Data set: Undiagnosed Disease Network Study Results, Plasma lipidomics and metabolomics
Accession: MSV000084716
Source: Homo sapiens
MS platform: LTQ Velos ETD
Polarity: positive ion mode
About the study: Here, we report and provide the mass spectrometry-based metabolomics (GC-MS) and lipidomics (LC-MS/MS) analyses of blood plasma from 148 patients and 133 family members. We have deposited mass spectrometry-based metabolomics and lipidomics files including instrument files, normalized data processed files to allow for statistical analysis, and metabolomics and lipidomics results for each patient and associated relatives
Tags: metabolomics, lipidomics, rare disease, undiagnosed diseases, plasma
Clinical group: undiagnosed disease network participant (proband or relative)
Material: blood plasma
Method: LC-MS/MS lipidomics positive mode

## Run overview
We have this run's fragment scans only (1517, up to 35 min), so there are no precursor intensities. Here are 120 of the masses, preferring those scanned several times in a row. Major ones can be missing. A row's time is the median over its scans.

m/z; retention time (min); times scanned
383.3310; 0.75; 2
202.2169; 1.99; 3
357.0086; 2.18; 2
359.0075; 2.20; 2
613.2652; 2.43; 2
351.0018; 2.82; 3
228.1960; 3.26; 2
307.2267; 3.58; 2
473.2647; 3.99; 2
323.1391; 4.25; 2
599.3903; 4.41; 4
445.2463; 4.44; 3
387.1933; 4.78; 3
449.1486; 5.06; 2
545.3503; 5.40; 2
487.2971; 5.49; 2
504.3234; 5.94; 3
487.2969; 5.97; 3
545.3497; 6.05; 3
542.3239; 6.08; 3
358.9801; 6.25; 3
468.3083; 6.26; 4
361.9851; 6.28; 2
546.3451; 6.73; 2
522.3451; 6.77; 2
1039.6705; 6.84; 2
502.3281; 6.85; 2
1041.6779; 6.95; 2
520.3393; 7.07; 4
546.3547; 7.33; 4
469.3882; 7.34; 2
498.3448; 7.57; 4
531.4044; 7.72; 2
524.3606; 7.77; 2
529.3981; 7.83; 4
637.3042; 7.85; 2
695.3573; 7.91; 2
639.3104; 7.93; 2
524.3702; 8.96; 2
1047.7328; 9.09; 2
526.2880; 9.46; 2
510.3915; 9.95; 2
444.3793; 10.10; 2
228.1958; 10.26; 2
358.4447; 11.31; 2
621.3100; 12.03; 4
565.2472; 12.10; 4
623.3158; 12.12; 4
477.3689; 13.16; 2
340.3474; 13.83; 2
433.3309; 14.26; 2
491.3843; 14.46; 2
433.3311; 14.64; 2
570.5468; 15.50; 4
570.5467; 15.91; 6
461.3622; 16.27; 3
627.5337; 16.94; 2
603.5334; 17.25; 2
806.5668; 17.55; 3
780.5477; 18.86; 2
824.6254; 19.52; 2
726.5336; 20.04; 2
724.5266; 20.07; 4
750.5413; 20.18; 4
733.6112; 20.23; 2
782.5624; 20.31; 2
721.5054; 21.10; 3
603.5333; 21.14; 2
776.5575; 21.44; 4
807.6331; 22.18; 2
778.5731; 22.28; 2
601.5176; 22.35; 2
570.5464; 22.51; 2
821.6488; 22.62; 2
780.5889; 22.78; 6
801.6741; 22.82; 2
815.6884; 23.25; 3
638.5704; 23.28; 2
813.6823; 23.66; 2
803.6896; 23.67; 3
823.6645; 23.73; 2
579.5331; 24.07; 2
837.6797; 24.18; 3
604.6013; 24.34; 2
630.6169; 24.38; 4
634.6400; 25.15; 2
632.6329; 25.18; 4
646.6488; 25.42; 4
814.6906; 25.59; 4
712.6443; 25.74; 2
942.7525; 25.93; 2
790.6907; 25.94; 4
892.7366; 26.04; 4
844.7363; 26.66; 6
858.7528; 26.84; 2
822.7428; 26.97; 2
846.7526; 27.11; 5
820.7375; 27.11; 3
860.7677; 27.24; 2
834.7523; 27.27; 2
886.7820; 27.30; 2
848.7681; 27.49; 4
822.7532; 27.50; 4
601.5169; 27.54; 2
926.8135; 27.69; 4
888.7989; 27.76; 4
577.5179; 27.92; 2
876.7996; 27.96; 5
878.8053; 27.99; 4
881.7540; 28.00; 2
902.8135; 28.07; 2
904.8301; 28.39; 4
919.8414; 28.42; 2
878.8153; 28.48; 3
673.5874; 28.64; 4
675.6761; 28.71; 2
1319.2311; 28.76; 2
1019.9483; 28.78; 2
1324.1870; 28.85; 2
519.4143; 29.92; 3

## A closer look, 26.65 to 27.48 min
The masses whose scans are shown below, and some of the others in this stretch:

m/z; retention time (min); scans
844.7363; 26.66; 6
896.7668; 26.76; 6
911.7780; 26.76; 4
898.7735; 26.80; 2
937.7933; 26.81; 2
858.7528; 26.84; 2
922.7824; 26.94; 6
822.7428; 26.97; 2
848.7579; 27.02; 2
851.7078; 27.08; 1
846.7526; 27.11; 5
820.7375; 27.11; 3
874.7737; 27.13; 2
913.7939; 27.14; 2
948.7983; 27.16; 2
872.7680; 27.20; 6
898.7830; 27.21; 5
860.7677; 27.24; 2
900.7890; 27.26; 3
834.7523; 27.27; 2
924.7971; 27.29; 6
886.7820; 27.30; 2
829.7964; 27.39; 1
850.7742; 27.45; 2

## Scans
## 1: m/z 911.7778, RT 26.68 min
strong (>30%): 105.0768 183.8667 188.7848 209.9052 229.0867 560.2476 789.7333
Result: Tentative composition C57H103N2O6+. Another ion of the same compound would help confirm this.

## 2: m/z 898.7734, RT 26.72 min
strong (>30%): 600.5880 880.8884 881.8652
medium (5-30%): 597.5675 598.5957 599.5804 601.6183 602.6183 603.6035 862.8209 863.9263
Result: Tentative composition C57H102NO6+. What was isolated is the M+2 isotope of that ion.

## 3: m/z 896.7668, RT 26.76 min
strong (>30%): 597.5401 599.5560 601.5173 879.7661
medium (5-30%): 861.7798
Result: Composition C57H102NO6+; not identified further. Estimated probability 0.98. Likely class: Glycerolipids. A better scan would help confirm this.
Peak formulas, by exact mass: 601.5173 = C39H69O4+; 879.7661 = C57H101NO5+•

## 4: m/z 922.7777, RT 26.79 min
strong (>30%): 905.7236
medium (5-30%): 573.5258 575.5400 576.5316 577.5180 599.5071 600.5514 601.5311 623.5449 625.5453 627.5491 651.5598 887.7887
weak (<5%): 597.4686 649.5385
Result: Tentative composition C59H102NO6+. What was isolated is the M+2 isotope of that ion.

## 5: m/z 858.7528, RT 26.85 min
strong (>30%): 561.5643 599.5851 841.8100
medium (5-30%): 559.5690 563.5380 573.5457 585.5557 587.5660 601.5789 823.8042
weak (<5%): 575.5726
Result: Tentative composition C54H100NO6+. A better scan would help confirm this.

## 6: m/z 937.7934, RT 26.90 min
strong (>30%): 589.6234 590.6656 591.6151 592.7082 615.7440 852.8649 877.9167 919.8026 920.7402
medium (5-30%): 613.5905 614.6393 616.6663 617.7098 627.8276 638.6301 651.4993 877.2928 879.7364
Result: Tentative composition C59H105N2O6+. Another ion of the same compound would help confirm this.

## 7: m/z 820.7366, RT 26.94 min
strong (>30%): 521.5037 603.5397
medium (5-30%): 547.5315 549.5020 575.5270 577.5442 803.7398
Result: Tentative composition C51H98NO6+.

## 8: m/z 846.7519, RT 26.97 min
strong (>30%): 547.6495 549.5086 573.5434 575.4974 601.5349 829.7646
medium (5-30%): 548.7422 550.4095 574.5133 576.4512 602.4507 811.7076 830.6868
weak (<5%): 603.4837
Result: Tentative composition C53H100NO6+.

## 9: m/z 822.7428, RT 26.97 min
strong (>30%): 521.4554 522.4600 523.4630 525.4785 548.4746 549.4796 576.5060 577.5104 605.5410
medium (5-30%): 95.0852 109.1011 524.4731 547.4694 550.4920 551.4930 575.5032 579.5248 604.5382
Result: Tentative composition C51H98NO6+. What was isolated is the M+2 isotope of that ion.

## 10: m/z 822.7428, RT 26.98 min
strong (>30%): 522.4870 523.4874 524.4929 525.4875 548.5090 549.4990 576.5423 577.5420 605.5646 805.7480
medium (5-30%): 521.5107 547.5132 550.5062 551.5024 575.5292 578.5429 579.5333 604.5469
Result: Composition C51H98NO6+; not identified further. What was isolated is the M+2 isotope of that ion.

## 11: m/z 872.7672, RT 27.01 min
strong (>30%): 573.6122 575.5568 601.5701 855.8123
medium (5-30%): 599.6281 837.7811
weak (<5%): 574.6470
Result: Tentative composition C55H102NO6+. A better scan would help confirm this. Much of the strong signal is not assigned to this ion.

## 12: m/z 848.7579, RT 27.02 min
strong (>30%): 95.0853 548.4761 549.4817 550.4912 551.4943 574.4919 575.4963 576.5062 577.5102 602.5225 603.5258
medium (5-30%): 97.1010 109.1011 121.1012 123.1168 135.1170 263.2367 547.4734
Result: Tentative composition C53H100NO6+. What was isolated is the M+2 isotope of that ion.

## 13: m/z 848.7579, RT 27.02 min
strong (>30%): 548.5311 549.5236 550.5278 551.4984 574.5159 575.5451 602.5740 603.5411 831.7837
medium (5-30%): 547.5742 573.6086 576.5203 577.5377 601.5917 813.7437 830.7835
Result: Tentative composition C53H100NO6+. What was isolated is the M+2 isotope of that ion.

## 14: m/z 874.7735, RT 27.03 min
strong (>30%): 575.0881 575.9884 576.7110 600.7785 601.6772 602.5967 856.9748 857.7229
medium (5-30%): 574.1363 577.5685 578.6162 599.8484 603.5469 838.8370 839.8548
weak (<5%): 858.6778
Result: Tentative composition C55H102NO6+. What was isolated is the M+2 isotope of that ion.

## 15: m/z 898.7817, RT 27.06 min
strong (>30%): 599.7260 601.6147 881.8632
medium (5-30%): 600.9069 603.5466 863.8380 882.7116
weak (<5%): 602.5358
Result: Composition C57H104NO6+; not identified further. A better scan would help confirm this.

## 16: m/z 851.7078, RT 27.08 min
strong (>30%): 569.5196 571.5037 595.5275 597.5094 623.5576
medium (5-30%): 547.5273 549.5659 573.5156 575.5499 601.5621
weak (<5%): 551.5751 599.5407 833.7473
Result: Composition C53H96NaO6+; not identified further. Estimated probability 0.90. Likely class: Glycerolipids. A better scan would help confirm this.
Peak formulas, by exact mass: 551.5751 = C37H75O2+; 623.5576 = C37H76NaO5+

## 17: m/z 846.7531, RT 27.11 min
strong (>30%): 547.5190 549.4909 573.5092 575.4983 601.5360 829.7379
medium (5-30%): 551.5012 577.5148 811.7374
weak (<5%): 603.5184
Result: Tentative composition C53H100NO6+. A better scan would help confirm this.

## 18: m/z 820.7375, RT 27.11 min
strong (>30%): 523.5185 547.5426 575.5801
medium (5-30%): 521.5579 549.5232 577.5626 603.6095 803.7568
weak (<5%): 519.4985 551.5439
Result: Composition C51H98NO6+; not identified further. A better scan would help confirm this.

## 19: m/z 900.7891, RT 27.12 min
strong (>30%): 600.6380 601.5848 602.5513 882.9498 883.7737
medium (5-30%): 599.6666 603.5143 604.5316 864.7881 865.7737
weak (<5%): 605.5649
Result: Tentative composition C57H104NO6+. What was isolated is the M+2 isotope of that ion.

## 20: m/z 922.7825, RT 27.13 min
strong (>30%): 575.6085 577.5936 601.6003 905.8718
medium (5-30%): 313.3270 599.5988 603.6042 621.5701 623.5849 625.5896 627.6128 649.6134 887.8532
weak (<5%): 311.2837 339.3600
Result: Tentative composition C59H104NO6+.

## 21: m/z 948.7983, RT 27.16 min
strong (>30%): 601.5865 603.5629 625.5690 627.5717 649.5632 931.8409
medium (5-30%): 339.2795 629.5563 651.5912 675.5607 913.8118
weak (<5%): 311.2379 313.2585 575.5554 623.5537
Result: Composition C61H106NO6+; not identified further. A better scan would help confirm this.

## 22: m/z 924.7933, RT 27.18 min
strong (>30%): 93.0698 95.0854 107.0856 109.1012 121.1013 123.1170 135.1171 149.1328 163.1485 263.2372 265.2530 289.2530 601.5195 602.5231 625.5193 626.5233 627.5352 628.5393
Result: Composition C59H104NO6+; not identified further. Estimated probability 0.92. Likely class: Glycerolipids. What was isolated is the M+2 isotope of that ion.

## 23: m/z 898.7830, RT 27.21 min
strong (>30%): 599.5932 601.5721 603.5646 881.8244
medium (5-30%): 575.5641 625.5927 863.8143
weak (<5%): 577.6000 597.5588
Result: Composition C57H104NO6+; not identified further. A better scan would help confirm this. Much of the strong signal is not assigned to this ion.

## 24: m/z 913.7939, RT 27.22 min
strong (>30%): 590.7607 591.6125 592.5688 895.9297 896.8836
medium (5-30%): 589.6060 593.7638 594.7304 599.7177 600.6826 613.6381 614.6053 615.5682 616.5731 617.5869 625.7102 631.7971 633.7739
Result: Tentative composition C57H105N2O6+. Another ion of the same compound would help confirm this.

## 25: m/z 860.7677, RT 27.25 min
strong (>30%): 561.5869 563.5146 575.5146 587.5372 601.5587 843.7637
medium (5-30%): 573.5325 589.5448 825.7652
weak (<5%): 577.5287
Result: Tentative composition C54H102NO6+. Estimated probability 0.80.
Peak formulas, by exact mass: 589.5448 = C38H71NO3+•; 601.5587 = C40H73O3+

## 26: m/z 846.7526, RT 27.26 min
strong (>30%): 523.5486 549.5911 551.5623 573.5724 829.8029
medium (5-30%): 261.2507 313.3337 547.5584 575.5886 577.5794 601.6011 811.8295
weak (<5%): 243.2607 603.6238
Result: Tentative composition C53H100NO6+. A better scan would help confirm this.

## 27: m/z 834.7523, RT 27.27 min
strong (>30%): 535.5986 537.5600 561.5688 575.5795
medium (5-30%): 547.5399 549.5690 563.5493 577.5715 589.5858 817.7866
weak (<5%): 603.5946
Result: Tentative composition C52H100NO6+. A better scan would help confirm this.

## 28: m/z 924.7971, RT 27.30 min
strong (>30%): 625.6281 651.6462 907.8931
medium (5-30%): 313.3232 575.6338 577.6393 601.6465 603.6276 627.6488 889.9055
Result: Tentative composition C59H106NO6+.

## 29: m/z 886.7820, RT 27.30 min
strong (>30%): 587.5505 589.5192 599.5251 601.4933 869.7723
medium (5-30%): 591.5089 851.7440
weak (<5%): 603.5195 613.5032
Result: Composition C56H104NO6+; not identified further.

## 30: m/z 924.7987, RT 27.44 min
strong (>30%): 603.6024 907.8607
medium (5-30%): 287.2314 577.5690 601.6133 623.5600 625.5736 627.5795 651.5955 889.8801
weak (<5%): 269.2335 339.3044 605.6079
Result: Tentative composition C59H106NO6+.

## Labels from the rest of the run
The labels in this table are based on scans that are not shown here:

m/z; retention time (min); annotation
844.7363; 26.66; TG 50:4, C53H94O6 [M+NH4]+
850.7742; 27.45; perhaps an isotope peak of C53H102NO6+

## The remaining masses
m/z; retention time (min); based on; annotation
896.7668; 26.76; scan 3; probably C57H102NO6+
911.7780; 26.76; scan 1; tentatively C57H103N2O6+
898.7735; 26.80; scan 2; perhaps an isotope peak of C57H102NO6+
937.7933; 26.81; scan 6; tentatively C59H105N2O6+
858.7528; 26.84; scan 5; tentatively C54H100NO6+
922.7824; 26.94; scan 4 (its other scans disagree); perhaps an isotope peak of C59H102NO6+
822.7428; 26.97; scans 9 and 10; perhaps an isotope peak of C51H98NO6+
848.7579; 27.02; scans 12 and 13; perhaps an isotope peak of C53H100NO6+
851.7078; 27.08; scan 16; probably C53H96NaO6+
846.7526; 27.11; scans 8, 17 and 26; tentatively C53H100NO6+
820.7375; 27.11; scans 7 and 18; tentatively C51H98NO6+
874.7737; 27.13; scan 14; perhaps an isotope peak of C55H102NO6+
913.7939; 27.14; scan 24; tentatively C57H105N2O6+
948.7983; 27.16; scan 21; probably C61H106NO6+
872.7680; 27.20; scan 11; tentatively C55H102NO6+ (the spectrum may be mixed)
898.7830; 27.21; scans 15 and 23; probably C57H104NO6+
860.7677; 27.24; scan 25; tentatively C54H102NO6+
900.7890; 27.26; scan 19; perhaps an isotope peak of C57H104NO6+
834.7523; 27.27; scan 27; tentatively C52H100NO6+
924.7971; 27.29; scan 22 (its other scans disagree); perhaps an isotope peak of C59H104NO6+
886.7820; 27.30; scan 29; probably C56H104NO6+
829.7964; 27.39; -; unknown